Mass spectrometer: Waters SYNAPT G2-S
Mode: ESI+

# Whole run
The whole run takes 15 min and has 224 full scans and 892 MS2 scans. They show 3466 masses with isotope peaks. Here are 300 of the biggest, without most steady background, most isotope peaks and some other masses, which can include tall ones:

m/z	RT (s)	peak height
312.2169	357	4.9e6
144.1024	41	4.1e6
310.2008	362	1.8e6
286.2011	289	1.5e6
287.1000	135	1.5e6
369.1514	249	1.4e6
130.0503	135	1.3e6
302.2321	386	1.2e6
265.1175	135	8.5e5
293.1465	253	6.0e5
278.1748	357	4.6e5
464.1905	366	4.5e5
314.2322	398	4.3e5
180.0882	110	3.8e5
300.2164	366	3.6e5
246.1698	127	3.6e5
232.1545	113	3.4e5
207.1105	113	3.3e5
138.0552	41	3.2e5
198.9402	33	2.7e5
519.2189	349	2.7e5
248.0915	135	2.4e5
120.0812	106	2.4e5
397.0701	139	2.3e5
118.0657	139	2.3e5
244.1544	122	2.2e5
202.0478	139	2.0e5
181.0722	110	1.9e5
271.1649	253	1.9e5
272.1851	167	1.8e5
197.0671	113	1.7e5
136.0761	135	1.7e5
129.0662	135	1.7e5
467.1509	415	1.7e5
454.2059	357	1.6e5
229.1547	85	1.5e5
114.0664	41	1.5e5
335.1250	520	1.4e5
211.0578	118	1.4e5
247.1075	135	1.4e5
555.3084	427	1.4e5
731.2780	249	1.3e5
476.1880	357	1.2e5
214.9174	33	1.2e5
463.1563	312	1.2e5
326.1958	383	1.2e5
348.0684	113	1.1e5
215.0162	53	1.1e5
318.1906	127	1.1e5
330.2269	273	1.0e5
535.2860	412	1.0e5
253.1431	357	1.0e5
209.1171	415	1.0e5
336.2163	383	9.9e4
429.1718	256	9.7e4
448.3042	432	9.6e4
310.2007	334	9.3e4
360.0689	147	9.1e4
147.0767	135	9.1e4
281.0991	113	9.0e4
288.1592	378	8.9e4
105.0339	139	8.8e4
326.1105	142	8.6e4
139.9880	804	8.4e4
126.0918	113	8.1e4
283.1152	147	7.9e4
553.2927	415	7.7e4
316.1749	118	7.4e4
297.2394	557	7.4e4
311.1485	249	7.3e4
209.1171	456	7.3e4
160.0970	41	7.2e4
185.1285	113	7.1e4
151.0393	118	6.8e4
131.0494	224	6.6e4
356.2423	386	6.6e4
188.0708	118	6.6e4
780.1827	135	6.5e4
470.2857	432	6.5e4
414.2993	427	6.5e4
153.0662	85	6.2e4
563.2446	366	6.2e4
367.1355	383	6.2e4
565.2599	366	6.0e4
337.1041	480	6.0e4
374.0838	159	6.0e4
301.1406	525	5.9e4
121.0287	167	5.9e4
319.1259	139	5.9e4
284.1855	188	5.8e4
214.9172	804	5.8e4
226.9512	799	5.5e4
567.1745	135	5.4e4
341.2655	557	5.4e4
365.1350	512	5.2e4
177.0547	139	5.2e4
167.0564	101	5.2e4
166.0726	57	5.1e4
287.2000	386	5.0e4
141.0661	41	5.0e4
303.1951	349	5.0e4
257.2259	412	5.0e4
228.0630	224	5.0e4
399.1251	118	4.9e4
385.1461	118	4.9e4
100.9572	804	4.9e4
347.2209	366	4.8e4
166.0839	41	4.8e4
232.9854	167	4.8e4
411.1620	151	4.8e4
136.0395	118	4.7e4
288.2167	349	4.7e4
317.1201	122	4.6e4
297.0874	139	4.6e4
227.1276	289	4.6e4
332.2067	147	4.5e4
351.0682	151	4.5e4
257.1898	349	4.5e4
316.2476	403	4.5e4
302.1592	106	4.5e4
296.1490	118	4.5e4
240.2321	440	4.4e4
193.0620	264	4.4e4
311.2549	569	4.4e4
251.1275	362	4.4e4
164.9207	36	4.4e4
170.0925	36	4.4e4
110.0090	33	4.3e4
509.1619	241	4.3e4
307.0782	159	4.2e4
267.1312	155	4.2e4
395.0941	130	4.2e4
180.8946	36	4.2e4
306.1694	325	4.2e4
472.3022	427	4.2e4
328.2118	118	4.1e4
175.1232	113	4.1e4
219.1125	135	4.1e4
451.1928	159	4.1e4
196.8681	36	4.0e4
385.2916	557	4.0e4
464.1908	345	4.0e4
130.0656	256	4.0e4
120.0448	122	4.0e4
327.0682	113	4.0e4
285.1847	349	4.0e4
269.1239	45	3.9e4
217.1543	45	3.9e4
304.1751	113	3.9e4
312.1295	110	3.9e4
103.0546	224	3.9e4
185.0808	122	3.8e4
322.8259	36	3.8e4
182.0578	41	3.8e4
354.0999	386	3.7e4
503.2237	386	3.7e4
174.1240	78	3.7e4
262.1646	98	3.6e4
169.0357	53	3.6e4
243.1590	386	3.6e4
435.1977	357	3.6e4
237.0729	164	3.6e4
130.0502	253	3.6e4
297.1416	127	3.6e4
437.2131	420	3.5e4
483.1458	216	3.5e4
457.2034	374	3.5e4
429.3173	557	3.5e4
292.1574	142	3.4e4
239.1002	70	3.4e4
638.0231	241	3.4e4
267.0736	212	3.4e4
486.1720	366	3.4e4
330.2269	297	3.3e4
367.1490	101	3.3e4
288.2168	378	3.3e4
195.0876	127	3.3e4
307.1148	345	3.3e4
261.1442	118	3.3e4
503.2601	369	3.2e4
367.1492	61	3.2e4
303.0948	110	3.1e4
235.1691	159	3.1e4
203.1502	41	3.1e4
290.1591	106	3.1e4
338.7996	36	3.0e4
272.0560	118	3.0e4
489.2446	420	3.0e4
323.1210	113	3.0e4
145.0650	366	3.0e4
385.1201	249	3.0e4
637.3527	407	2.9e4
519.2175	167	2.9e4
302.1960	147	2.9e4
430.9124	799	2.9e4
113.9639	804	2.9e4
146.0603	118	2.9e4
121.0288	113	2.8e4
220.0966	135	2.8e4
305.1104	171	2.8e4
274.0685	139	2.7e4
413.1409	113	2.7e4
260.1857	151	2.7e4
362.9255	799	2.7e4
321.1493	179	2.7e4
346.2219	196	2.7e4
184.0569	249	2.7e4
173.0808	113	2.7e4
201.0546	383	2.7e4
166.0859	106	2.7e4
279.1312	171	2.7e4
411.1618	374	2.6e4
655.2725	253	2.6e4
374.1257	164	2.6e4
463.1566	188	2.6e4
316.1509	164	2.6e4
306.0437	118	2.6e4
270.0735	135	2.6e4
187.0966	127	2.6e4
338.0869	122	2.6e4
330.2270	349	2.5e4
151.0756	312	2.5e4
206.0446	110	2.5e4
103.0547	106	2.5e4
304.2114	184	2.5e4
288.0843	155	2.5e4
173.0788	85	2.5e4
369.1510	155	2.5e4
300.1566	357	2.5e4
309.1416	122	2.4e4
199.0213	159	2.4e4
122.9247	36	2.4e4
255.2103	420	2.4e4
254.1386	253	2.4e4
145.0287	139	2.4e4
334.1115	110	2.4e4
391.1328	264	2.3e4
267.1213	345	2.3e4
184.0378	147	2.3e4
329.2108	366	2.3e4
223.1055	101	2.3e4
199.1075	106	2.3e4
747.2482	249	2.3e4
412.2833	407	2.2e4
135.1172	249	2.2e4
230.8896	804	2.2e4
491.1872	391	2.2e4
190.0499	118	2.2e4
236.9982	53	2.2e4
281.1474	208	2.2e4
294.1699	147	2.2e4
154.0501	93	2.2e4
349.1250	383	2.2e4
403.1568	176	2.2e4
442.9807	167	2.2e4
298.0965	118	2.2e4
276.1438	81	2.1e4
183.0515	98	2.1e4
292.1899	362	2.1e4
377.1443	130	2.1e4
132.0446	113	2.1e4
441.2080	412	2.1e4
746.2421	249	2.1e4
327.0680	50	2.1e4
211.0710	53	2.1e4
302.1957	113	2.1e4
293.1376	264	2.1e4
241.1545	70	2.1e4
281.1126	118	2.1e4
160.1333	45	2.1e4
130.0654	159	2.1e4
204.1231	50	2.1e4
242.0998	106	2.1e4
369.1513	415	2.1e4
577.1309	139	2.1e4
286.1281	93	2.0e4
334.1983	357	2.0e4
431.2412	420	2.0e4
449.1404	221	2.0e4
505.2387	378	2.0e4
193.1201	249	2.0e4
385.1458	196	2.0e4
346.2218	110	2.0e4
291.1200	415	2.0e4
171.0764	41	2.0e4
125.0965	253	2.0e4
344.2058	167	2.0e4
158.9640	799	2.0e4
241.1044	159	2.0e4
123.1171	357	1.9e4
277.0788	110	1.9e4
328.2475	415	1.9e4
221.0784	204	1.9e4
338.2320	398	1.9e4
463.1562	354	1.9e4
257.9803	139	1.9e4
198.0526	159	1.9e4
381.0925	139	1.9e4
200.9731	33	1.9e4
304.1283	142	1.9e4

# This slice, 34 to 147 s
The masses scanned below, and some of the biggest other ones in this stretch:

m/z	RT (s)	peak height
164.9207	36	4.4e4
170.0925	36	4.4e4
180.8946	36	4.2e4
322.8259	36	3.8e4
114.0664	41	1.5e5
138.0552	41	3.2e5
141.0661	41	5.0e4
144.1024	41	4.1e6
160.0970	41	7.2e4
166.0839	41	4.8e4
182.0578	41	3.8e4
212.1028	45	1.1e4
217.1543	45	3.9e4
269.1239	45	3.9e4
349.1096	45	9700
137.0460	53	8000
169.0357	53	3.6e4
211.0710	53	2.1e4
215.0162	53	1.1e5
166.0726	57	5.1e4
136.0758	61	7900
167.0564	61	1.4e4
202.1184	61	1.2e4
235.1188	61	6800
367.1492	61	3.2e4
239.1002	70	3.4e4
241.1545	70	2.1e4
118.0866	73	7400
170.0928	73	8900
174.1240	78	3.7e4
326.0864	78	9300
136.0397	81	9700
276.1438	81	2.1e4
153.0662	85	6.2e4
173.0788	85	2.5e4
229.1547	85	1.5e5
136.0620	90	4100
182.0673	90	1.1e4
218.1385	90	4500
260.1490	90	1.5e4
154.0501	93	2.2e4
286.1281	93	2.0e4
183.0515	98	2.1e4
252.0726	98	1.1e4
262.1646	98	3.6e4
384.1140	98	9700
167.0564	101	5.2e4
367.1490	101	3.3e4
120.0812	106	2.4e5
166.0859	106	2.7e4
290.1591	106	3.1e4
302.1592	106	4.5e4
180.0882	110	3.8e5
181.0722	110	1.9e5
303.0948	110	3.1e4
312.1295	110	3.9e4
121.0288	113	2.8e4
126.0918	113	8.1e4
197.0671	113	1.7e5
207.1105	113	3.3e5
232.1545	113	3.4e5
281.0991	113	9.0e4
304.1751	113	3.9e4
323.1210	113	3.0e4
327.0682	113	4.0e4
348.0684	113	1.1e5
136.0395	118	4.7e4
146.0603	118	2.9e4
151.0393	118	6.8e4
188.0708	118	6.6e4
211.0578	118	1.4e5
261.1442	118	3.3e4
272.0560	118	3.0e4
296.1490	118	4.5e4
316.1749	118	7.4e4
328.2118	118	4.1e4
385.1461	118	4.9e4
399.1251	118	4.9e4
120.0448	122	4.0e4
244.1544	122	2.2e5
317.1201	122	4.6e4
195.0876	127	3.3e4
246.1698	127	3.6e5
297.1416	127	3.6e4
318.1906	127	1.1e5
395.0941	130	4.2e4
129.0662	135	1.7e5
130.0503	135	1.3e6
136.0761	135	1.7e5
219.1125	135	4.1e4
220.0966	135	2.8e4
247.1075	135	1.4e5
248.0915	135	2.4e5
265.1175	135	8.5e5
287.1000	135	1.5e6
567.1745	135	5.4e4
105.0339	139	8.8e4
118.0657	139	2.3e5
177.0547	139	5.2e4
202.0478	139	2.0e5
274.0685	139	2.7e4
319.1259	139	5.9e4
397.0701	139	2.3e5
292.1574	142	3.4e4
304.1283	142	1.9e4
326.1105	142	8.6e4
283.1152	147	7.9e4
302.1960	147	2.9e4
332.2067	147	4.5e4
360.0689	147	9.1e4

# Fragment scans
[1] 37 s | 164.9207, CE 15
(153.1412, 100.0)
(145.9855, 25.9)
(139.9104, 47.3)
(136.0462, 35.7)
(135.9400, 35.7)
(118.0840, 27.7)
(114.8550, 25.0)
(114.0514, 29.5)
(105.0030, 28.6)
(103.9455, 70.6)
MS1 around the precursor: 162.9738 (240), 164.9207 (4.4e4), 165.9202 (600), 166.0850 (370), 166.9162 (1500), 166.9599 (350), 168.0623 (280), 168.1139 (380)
No formula scored well. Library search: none.

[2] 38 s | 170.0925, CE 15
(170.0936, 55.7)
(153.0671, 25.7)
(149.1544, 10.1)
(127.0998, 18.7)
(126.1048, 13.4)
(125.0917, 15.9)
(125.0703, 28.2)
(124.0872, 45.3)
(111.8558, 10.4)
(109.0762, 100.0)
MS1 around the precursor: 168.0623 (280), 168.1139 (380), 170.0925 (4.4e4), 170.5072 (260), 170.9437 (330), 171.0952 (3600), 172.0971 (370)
Losses from the precursor: NH3 to 153.0671, CH3NO to 125.0703, CH2O2 to 124.0872. C7H12N3O2+; most likely C7H11N3O2 as [M+H]+. No structure assigned. A better scan would help confirm this.
Candidates for C7H11N3O2 [M+H]+, with the chance of each:
0.21 1-Methyl-L-histidine, Cn1cnc(CC(N)C(=O)O)c1
0.03 3-methylhistidine, Cn1cncc1CC(N)C(=O)O
0.76 not listed

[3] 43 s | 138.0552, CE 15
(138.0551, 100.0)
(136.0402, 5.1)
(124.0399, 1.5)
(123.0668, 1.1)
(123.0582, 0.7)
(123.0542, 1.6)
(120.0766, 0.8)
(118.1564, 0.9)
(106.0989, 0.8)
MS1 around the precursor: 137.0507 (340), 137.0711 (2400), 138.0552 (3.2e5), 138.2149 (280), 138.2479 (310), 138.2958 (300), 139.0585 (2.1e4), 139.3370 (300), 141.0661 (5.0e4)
The ion is C7H8NO2+.

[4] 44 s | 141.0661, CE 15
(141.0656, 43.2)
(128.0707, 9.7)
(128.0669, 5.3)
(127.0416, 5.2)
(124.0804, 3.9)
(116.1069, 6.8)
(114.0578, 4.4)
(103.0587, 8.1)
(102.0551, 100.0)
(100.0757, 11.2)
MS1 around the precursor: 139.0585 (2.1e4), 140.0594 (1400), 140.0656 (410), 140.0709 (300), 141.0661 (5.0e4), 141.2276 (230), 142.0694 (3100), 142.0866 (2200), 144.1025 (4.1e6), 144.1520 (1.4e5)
The ion is C6H9N2O2+. A better scan would help confirm this.

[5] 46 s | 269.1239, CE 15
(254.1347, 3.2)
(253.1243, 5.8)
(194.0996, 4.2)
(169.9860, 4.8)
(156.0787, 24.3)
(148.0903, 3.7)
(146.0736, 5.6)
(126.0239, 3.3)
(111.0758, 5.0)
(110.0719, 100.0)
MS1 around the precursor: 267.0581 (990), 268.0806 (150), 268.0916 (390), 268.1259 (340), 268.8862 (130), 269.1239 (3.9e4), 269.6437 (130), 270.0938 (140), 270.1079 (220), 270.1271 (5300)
Tentatively N-Acetyl-L-carnosine, CC(=O)NCCC(=O)NC(Cc1cnc[nH]1)C(=O)O or a related isomer (C11H16N4O4, [M+H]+).
Candidates for C11H16N4O4 [M+H]+, with the chance of each:
0.21 N-Acetyl-L-carnosine, CC(=O)NCCC(=O)NC(Cc1cnc[nH]1)C(=O)O
0.04 Hydroxyprolyl-Histidine, O=C(O)C(Cc1cnc[nH]1)NC(=O)C1CC(O)CN1
0.75 not listed

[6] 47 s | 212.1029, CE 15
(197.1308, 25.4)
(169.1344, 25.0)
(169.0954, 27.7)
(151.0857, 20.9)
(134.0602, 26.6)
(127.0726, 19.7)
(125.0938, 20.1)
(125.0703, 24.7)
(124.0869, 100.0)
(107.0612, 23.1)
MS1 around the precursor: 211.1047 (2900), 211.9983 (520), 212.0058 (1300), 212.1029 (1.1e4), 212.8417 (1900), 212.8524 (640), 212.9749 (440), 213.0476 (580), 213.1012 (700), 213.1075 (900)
Peaks explained: 151.0857 C8H11N2O+, 134.0602 C8H8NO+, 125.0703 C6H9N2O+, 124.0869 C6H10N3+, 107.0612 C6H7N2+. Ion formula probably C9H14N3O3+.

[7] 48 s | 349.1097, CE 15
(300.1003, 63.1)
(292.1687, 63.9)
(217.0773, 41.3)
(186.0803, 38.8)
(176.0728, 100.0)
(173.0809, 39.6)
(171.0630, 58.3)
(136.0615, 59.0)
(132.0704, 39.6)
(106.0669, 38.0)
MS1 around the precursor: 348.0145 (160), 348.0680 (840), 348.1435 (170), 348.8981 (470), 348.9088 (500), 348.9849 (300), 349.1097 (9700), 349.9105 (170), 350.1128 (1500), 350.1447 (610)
No formula scored well. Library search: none.

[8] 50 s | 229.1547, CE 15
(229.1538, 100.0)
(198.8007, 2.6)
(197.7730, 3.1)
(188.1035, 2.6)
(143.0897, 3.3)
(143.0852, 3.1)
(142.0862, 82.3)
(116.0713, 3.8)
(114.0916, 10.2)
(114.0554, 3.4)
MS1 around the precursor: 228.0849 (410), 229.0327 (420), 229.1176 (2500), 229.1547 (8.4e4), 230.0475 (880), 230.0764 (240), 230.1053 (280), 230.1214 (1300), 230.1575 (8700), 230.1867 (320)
Peaks explained: 142.0862 C7H12NO2+, 116.0713 C5H10NO2+, 114.0916 C6H12NO+. Ion formula probably C11H21N2O3+.

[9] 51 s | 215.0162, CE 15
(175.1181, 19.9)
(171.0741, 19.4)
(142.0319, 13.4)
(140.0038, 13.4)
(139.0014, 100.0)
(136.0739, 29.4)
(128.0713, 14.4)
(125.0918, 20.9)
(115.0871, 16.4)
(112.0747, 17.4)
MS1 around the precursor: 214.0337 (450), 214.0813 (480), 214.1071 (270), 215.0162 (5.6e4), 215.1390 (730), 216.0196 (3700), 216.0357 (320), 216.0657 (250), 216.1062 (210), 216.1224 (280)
No formula scored well. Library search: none.

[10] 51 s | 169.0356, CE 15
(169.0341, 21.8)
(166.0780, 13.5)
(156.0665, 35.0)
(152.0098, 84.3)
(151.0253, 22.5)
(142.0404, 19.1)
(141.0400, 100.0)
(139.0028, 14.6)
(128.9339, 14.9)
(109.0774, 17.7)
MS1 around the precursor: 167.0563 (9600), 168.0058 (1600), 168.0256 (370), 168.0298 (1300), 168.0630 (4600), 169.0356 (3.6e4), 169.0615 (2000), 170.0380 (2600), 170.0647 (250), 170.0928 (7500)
Fragments: 151.0253 C5H3N4O2+, 141.0400 C4H5N4O2+. C5H5N4O3+; most likely C5H4N4O3 as [M+H]+. No structure assigned.
Candidates for C5H4N4O3 [M+H]+, with the chance of each:
0.41 Uric acid, O=c1[nH]c(=O)c2[nH]c(O)nc2[nH]1
0.09 2,4-dihydro-1H-pyrazolo[4,3-d]pyrimidine-3,5,7-trione, O=c1[nH]c(=O)c2[nH][nH]c(=O)c2[nH]1
0.50 not listed

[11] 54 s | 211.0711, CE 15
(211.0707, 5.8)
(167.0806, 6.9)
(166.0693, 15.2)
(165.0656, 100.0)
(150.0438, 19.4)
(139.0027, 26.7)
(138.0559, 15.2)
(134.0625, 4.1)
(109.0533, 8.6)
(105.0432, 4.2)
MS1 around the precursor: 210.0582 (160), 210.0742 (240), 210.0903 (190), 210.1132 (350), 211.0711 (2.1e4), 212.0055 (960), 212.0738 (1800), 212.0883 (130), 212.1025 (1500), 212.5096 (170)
Losses from the precursor: CH2O2 to 165.0656. Assigned ions: 165.0656 C8H9N2O2+, 138.0559 C7H8NO2+. Tentatively 2-[(1-methyl-6-oxopyridine-3-carbonyl)amino]acetic acid, Cn1cc(C(=O)NCC(=O)O)ccc1=O (C9H10N2O4, [M+H]+).
Candidates for C9H10N2O4 [M+H]+, with the chance of each:
0.60 2-[(1-methyl-6-oxopyridine-3-carbonyl)amino]acetic acid, Cn1cc(C(=O)NCC(=O)O)ccc1=O
0.40 not listed

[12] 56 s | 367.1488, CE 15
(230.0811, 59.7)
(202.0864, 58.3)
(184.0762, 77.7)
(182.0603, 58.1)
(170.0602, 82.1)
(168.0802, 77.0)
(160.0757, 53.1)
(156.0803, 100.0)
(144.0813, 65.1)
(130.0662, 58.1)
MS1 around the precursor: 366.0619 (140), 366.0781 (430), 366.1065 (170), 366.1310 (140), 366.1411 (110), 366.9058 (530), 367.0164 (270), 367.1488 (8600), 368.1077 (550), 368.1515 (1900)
Fragment formulas: 230.0811 C13H12NO3+, 184.0762 C12H10NO+, 170.0602 C11H8NO+, 168.0802 C12H10N+, 156.0803 C11H10N+, 144.0813 C10H10N+. Formula C17H22N2O7, ion [M+H]+. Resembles 1-beta-D-Glucopyranosyl-L-tryptophan (NC(Cc1cn(C2OC(CO)C(O)C(O)C2O)c2ccccc12)C(=O)O) but not peak for peak; possibly an isomer.

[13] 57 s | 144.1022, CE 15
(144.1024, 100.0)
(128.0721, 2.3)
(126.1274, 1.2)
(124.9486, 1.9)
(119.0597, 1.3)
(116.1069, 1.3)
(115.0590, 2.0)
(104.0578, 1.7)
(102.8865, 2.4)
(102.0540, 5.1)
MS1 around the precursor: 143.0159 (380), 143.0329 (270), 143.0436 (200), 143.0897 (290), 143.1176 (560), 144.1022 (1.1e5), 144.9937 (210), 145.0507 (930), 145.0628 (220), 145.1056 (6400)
Losses from the precursor: CO to 116.1069. Fragments: 128.0721 C6H10NO2+, 102.0540 C4H8NO2+. Ion formula probably C7H14NO2+.

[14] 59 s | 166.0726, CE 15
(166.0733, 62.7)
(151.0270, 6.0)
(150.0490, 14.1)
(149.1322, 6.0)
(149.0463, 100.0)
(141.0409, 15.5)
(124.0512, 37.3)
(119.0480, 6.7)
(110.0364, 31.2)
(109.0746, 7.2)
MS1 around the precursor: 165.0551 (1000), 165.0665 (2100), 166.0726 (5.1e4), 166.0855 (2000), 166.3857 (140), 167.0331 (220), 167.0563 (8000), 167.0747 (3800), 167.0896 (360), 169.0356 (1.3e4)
Fragment formulas: 149.0463 C6H5N4O+, 124.0512 C5H6N3O+. C6H8N5O+; most likely C6H7N5O as [M+H]+. No structure assigned. Likely class: Imidazopyrimidines.
Candidates for C6H7N5O [M+H]+, with the chance of each:
0.28 1-Methylguanine, Cn1c(N)nc2nc[nH]c2c1=O
0.06 7-MeG, Cn1cnc2nc(N)nc(O)c21
0.05 2-amino-9-methanidyl-1,9-dihydropurin-9-ium-6-one, [CH2-][NH+]1C=Nc2c1nc(N)[nH]c2=O
0.61 not listed

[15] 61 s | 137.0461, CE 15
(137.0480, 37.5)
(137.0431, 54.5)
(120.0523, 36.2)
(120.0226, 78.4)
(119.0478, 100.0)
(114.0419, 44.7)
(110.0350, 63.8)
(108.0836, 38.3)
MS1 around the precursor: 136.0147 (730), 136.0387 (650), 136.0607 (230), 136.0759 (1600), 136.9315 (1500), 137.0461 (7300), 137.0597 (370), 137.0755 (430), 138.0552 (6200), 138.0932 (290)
Losses from the precursor: HCN to 110.0350. Ion formula probably C5H5N4O+.

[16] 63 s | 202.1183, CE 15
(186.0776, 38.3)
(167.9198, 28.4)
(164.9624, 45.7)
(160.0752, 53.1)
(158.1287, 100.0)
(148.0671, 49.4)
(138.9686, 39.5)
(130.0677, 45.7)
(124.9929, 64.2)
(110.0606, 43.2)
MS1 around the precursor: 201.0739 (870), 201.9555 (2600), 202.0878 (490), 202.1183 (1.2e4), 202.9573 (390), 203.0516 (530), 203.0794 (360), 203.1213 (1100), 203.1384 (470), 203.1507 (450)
Losses from the precursor: CO2 to 158.1287. No formula scored well. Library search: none.

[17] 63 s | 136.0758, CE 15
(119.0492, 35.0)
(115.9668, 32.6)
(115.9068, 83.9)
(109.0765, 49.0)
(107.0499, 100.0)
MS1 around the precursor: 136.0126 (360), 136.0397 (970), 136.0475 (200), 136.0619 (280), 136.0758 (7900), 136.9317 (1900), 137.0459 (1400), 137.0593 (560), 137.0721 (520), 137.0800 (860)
Losses from the precursor: NH3 to 119.0492. The ion is C8H10NO+.

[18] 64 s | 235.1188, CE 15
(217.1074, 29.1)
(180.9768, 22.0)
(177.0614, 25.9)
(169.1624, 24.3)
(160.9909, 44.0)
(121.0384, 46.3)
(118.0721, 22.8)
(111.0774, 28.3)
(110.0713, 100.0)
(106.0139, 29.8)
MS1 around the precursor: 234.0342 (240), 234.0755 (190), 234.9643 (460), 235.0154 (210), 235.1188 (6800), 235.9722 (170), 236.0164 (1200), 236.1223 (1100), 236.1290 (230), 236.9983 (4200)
Losses from the precursor: H2O to 217.1074. The ion is C11H15N4O2+. A better scan would help confirm this. Much of the strong signal is not assigned to this ion.

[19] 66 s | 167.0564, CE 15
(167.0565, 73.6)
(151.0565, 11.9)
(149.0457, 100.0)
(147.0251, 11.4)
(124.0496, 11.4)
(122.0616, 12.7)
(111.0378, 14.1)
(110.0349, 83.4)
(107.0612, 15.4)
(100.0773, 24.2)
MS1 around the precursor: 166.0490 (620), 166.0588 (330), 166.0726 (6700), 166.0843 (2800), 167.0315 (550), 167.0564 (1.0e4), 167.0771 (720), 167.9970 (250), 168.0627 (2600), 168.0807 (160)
Losses from the precursor: H2O to 149.0457, HNCO to 124.0496. Fragment formulas: 149.0457 C6H5N4O+, 124.0496 C5H6N3O+, 110.0349 C4H4N3O+. C6H7N4O2+; most likely C6H6N4O2 as [M+H]+. No structure assigned.
Candidates for C6H6N4O2 [M+H]+, with the chance of each:
0.08 6-hydroxy-5,6-dihydro-1H-pteridin-2-one, O=c1ncc2c([nH]1)N=CC(O)N2
0.04 5-methyl-1,7-dihydropyrazolo[5,4-d]pyrimidine-4,6-dione, Cn1c(=O)[nH]c2[nH]ncc2c1=O
0.04 7-methylxanthine, Cn1cnc2nc(O)nc(O)c21
0.84 not listed

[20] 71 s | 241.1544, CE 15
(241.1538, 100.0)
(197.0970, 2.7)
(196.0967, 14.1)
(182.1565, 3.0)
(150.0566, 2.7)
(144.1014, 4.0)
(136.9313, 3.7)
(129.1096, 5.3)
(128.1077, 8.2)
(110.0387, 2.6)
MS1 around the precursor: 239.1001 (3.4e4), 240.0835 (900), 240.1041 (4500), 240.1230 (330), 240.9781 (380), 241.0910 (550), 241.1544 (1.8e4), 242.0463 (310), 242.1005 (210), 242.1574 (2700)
Losses from the precursor: C2H7N to 196.0967. Ion formula probably C12H21N2O3+. A better scan would help confirm this.

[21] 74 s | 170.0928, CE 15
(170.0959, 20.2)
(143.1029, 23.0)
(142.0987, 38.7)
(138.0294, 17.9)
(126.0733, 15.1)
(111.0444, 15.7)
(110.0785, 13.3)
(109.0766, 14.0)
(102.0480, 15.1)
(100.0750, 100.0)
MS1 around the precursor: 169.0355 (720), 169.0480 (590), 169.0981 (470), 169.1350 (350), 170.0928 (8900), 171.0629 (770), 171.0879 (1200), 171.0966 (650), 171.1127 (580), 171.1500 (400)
Losses from the precursor: CO to 142.0987. The ion is C7H12N3O2+. A better scan would help confirm this.

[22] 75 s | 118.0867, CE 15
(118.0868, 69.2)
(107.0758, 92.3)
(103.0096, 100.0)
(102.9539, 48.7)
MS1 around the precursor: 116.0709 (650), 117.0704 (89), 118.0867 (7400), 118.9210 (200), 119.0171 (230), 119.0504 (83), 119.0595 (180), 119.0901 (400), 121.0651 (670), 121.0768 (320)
Ion formula probably C5H12NO2+. Much of the strong signal is not assigned to this ion.

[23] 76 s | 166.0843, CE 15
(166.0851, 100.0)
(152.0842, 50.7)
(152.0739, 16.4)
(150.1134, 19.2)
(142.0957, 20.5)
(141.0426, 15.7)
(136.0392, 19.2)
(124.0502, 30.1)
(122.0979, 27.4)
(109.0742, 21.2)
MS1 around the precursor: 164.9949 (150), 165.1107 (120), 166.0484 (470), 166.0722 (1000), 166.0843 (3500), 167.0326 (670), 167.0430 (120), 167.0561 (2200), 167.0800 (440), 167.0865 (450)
Ion formula probably C7H13NNaO2+. This ion alone may not settle the call. Much of the strong signal is not assigned to this ion.

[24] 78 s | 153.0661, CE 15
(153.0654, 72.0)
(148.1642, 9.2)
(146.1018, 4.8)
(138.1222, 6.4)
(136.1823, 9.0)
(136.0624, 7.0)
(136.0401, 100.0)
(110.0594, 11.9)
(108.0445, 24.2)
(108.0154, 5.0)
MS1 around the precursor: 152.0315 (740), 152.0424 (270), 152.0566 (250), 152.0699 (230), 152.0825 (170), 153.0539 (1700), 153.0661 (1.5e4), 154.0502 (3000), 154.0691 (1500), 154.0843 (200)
Losses from the precursor: NH3 to 136.0401, HNCO to 110.0594, CH3NO to 108.0445. Tentatively N1-Methyl-2-pyridone-5-carboxamide, Cn1cc(C(N)=O)ccc1=O (C7H8N2O2, [M+H]+). A better scan would help confirm this.
Candidates for C7H8N2O2 [M+H]+, with the chance of each:
0.62 N1-Methyl-2-pyridone-5-carboxamide, Cn1cc(C(N)=O)ccc1=O
0.06 N1-Methyl-4-pyridone-3-carboxamide, Cn1ccc(=O)c(C(N)=O)c1
0.32 not listed

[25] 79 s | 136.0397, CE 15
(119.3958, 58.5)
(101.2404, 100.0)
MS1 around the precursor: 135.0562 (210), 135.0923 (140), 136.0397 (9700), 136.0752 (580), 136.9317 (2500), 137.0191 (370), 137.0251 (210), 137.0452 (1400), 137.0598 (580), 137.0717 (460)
Appears at about the same time as scan 24, and together they fit one molecule, C7H8N2O2, as [M+H]+ there and [M+H-NH3]+ here. So this ion is probably C7H6NO2+.

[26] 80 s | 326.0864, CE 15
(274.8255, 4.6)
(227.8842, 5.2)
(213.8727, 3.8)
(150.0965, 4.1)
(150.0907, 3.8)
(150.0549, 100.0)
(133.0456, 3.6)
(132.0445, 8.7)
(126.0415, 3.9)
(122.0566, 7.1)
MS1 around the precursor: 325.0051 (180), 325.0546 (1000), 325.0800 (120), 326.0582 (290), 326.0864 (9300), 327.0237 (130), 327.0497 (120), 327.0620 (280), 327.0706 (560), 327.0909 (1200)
Losses from the precursor: C6H8O6 to 150.0549. Ion formula probably C14H16NO8+. A better scan would help confirm this.

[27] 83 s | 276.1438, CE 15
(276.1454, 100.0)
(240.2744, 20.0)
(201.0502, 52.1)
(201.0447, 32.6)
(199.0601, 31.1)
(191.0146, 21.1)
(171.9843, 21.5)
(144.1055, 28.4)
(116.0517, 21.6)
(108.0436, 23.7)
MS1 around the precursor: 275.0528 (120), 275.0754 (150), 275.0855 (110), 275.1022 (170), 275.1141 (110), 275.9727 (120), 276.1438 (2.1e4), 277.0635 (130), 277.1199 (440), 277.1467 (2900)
No formula scored well. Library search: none.

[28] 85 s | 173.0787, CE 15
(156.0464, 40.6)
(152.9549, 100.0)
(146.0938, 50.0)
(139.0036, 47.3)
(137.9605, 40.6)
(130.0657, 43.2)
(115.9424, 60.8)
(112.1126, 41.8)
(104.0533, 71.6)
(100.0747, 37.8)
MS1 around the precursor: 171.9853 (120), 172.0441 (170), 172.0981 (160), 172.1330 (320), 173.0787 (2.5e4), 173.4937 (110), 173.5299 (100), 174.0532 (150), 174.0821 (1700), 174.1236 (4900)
No formula scored well. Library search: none.

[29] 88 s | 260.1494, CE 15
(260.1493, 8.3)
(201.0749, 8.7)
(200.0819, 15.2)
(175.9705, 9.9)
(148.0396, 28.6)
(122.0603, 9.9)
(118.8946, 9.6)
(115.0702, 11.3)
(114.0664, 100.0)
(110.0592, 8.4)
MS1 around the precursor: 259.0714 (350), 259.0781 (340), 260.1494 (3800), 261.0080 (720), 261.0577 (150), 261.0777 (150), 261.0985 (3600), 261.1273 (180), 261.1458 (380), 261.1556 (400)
Tentative formulas, best first: C12H22NO5+ 0.46. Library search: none.

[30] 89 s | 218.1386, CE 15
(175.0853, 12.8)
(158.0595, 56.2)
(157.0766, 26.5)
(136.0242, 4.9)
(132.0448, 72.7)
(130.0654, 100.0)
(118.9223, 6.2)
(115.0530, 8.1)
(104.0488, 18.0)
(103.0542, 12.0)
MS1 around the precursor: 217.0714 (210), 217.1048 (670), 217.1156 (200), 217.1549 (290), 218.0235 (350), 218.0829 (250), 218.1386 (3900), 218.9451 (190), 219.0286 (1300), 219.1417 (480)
No formula scored well. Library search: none.

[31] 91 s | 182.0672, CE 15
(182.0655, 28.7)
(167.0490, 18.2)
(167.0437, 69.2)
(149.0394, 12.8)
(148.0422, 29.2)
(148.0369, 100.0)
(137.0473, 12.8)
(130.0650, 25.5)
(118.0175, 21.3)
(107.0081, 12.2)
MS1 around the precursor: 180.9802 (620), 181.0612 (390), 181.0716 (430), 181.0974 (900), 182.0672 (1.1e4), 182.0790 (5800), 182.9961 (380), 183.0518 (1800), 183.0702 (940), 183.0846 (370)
The ion is C6H8N5O2+. A better scan would help confirm this.

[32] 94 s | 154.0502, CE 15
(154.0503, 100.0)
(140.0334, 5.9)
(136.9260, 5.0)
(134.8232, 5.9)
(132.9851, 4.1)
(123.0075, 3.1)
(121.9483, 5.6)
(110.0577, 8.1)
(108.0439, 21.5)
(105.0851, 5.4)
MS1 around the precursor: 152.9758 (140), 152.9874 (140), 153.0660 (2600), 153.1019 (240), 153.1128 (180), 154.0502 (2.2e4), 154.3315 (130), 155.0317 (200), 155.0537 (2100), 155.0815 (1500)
Losses from the precursor: CH5N to 123.0075, CH2O2 to 108.0439. Peaks explained: 140.0334 C6H6NO3+, 108.0439 C6H6NO+. Ion formula probably C7H8NO3+.

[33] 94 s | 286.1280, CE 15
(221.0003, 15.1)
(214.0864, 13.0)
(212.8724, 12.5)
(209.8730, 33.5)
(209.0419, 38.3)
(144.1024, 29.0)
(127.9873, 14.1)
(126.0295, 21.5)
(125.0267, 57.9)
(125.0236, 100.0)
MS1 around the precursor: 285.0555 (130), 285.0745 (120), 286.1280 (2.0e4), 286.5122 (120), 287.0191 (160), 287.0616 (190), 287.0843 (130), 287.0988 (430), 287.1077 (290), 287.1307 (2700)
C13H20NO6+; most likely C13H19NO6 as [M+H]+. No structure assigned. A better scan would help confirm this.
Candidates for C13H19NO6 [M+H]+, with the chance of each:
0.37 5-hydroxymethyl-2-furoylcarnitine, C[N+](C)(C)CC(CC(=O)[O-])OC(=O)c1ccc(CO)o1
0.63 not listed

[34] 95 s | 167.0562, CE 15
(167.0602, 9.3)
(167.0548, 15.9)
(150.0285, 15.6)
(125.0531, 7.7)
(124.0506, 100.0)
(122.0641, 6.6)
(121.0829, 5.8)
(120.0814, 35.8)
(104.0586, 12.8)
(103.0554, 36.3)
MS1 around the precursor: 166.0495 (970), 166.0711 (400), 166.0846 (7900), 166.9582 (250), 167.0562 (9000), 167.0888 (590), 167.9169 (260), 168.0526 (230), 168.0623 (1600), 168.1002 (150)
Losses from the precursor: HNCO to 124.0506. The ion is C6H7N4O2+. A better scan would help confirm this.

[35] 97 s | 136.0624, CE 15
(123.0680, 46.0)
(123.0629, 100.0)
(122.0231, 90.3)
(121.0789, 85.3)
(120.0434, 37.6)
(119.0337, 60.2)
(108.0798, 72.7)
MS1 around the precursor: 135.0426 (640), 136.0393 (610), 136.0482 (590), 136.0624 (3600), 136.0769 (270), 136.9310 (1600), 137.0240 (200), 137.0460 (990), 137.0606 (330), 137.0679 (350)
The ion is C5H6N5+. A better scan would help confirm this. Much of the strong signal is not assigned to this ion.

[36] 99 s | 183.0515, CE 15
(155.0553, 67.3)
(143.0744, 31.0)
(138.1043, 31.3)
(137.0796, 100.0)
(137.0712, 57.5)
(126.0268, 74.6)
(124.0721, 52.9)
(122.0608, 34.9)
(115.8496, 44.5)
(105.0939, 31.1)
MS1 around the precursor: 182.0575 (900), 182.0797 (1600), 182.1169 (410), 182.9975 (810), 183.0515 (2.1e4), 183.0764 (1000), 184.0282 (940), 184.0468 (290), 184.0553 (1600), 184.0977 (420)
The ion is C6H7N4O3+. A better scan would help confirm this. Much of the strong signal is not assigned to this ion.

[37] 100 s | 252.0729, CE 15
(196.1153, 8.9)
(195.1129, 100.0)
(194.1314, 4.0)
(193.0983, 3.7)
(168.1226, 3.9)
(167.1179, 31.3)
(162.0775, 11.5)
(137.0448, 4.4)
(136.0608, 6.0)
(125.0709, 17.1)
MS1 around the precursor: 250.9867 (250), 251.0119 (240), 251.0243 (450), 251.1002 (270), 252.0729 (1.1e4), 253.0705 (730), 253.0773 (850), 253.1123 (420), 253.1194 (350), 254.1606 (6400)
Assigned ions: 162.0775 C7H8N5+, 125.0709 C6H9N2O+. The ion is C9H10N5O4+. Much of the strong signal is not assigned to this ion.

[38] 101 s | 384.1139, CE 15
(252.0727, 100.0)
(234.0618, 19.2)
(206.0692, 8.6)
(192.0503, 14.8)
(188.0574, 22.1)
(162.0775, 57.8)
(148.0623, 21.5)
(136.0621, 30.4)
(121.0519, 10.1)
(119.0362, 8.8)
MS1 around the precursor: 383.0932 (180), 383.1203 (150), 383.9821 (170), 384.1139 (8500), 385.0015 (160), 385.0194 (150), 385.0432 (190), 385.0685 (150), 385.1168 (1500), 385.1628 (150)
Peaks explained: 188.0574 C8H6N5O+, 148.0623 C6H6N5+, 136.0621 C5H6N5+, 121.0519 C5H5N4+. [M+H]+ of S-N6-succinyladenosine (C14H17N5O8); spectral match. OC(=O)C(CC(=O)O)Nc1ncnc2c1ncn2C1OC(CO)C(O)C1O

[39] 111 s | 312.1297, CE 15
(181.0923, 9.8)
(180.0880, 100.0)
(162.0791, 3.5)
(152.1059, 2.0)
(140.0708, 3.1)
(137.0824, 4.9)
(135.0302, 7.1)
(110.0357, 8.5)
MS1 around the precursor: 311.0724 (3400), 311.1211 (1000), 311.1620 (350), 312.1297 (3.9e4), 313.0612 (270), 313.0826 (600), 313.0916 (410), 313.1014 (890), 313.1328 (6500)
Assigned product ions: 137.0824 C6H9N4+, 110.0357 C4H4N3O+. [M+H]+ of N2,N2-Dimethylguanosine (C12H17N5O5); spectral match. CN(C)c1nc(=O)c2ncn(C3OC(CO)C(O)C3O)c2[nH]1

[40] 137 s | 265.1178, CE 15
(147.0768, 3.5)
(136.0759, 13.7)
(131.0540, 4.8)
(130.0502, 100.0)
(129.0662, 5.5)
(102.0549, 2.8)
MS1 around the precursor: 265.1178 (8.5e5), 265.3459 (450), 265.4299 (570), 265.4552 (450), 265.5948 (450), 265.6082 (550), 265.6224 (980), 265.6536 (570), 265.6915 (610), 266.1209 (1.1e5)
Assigned product ions: 136.0759 C8H10NO+, 130.0502 C5H8NO3+, 129.0662 C5H9N2O2+. Best structure, with high confidence: Phenylacetylglutamine, NC(=O)CCC(NC(=O)Cc1ccccc1)C(=O)O (C13H16N2O4, [M+H]+).
Candidates for C13H16N2O4 [M+H]+, with the chance of each:
0.94 Phenylacetylglutamine, NC(=O)CCC(NC(=O)Cc1ccccc1)C(=O)O
0.06 not listed

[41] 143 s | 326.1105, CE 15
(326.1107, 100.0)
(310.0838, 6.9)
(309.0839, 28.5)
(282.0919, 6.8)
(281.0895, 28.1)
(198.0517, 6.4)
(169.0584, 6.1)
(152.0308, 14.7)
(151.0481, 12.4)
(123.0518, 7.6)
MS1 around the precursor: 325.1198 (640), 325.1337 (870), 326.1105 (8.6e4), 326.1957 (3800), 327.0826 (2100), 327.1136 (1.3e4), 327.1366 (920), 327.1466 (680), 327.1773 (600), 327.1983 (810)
Losses from the precursor: NH3 to 309.0839, CH3NO to 281.0895. Likely indol-3-ylacetylglutamine, NC(=O)CCC(NC(=O)Cc1c[nH]c2ccccc12)C(=O)O (C15H17N3O4, [M+Na]+). Likely class: Carboxylic acids and derivatives. A better scan would help confirm this.
Candidates for C15H17N3O4 [M+Na]+, with the chance of each:
0.70 indol-3-ylacetylglutamine, NC(=O)CCC(NC(=O)Cc1c[nH]c2ccccc12)C(=O)O
0.03 NC(=O)CCC(NC(=O)Cc1cc2ccccc2[nH]1)C(=O)O
0.27 not listed

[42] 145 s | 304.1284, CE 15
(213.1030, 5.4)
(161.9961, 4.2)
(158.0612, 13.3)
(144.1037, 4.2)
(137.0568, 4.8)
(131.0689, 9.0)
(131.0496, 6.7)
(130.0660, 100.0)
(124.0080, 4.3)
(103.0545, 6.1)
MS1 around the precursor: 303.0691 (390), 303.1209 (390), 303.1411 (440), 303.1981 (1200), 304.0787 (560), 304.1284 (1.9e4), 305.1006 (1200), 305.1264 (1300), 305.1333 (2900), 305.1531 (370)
Elutes with scan 41, and together they fit one molecule, C15H17N3O4, as [M+Na]+ there and [M+H]+ here. The ion is then C15H18N3O4+.
Candidates for C15H17N3O4 [M+H]+, with the chance of each:
0.19 indol-3-ylacetylglutamine, NC(=O)CCC(NC(=O)Cc1c[nH]c2ccccc12)C(=O)O
0.03 NC(=O)C(CCC(=O)O)NC(=O)Cc1c[nH]c2ccccc12 (in silico)
0.78 not listed

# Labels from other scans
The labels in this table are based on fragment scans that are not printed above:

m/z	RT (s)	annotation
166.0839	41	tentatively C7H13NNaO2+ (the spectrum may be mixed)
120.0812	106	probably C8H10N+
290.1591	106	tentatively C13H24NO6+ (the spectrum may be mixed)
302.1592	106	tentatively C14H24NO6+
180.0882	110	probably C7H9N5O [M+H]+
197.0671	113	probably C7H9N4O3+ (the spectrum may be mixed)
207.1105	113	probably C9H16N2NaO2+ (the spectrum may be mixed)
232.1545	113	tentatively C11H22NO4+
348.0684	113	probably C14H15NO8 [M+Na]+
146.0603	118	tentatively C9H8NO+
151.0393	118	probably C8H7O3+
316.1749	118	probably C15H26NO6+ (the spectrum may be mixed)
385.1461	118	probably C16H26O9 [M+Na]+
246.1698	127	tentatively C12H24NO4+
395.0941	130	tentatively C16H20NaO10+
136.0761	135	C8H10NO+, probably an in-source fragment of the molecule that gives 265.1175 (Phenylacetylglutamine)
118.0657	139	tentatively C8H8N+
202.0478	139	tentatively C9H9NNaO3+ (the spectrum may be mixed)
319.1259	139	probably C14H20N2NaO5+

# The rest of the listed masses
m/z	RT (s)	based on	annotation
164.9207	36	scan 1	unassigned
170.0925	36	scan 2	probably C7H11N3O2 [M+H]+
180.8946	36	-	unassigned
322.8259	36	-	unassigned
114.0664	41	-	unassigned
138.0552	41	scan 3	probably C7H8NO2+
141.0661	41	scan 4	probably C6H9N2O2+
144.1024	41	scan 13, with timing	probably [M+H]+ of the molecule that gives 166.0839 (tentatively C7H13NO2)
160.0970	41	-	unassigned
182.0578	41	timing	probably [M+K]+ of the molecule that gives 166.0839 (tentatively C7H13NO2)
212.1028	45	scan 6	tentatively C9H14N3O3+
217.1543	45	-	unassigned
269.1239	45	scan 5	tentatively N-Acetyl-L-carnosine or an isomer, C11H16N4O4 [M+H]+
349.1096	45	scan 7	unassigned
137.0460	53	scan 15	tentatively C5H5N4O+
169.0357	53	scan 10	probably C5H4N4O3 [M+H]+
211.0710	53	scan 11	tentatively 2-[(1-methyl-6-oxopyridine-3-carbonyl)amino]acetic acid, C9H10N2O4 [M+H]+
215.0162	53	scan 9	unassigned
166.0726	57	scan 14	probably C6H7N5O [M+H]+
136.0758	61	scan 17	probably C8H10NO+
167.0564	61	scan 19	probably C6H6N4O2 [M+H]+
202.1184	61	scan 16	unassigned
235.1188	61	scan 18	probably C11H15N4O2+ (the spectrum may be mixed)
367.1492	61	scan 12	tentatively 1-beta-D-Glucopyranosyl-L-tryptophan or an isomer, C17H22N2O7 [M+H]+
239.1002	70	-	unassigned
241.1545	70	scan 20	tentatively C12H21N2O3+
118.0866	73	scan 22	tentatively C5H12NO2+ (the spectrum may be mixed)
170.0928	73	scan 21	probably C7H12N3O2+
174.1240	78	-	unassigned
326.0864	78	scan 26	tentatively C14H16NO8+
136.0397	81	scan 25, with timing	probably [M+H-NH3]+ of the molecule that gives 153.0662 (tentatively N1-Methyl-2-pyridone-5-carboxamide)
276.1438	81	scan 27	unassigned
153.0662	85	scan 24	tentatively N1-Methyl-2-pyridone-5-carboxamide, C7H8N2O2 [M+H]+
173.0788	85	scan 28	unassigned
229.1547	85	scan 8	tentatively C11H21N2O3+
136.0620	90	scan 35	probably C5H6N5+ (the spectrum may be mixed)
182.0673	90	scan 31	probably C6H8N5O2+
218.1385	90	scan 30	unassigned
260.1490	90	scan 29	unassigned
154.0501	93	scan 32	tentatively C7H8NO3+
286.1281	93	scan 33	probably C13H19NO6 [M+H]+
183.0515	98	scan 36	probably C6H7N4O3+ (the spectrum may be mixed)
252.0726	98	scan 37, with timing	C9H10N5O4+, probably an in-source fragment of the molecule that gives 384.1140 (putatively S-N6-succinyladenosine)
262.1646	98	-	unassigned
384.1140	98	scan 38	putatively S-N6-succinyladenosine, C14H17N5O8 [M+H]+
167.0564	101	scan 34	probably C6H7N4O2+
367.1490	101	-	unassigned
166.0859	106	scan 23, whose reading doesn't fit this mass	unassigned
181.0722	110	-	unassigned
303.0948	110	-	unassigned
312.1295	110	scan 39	putatively N2,N2-Dimethylguanosine, C12H17N5O5 [M+H]+
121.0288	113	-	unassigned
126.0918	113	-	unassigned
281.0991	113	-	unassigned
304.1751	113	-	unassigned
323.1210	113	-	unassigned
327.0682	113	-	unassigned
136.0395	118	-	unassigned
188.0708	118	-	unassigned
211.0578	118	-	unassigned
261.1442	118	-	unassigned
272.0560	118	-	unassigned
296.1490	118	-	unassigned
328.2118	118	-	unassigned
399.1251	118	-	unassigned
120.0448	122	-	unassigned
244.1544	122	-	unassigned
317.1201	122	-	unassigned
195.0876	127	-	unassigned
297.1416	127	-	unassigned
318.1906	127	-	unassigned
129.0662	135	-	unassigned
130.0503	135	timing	probably an in-source fragment of the molecule that gives 265.1175 (Phenylacetylglutamine)
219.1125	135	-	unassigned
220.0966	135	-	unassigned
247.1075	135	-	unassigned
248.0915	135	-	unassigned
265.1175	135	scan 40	Phenylacetylglutamine, C13H16N2O4 [M+H]+
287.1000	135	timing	probably [M+Na]+ of the molecule that gives 265.1175 (Phenylacetylglutamine)
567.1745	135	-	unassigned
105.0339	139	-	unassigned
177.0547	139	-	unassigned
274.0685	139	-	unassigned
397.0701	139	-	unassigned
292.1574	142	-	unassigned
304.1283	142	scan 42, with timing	probably [M+H]+ of the molecule that gives 326.1105 (likely indol-3-ylacetylglutamine)
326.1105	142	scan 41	likely indol-3-ylacetylglutamine, C15H17N3O4 [M+Na]+
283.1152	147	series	likely a PEG-type polymer or detergent, one of a series with steps of C2H4O
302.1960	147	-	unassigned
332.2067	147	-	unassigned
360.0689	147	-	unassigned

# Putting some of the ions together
- At 41 s, 3 masses probably come from one molecule, C7H13NO2: 166.0839 [M+Na]+, 144.1024 [M+H]+ and 182.0578 [M+K]+.
- At 85 s, 2 masses probably come from one molecule, tentatively N1-Methyl-2-pyridone-5-carboxamide (C7H8N2O2): 153.0662 [M+H]+ and 136.0397 [M+H-NH3]+.
- At 98 s, 2 masses probably come from one molecule, putatively S-N6-succinyladenosine (C14H17N5O8): 384.1140 [M+H]+ and 252.0726 fragment.
- At 135 s, 4 masses probably come from one molecule, Phenylacetylglutamine (C13H16N2O4): 265.1175 [M+H]+, 287.1000 [M+Na]+, 130.0503 fragment and 136.0761 fragment.
- At 142 s, 2 masses probably come from one molecule, likely indol-3-ylacetylglutamine (C15H17N3O4): 326.1105 [M+Na]+ and 304.1283 [M+H]+.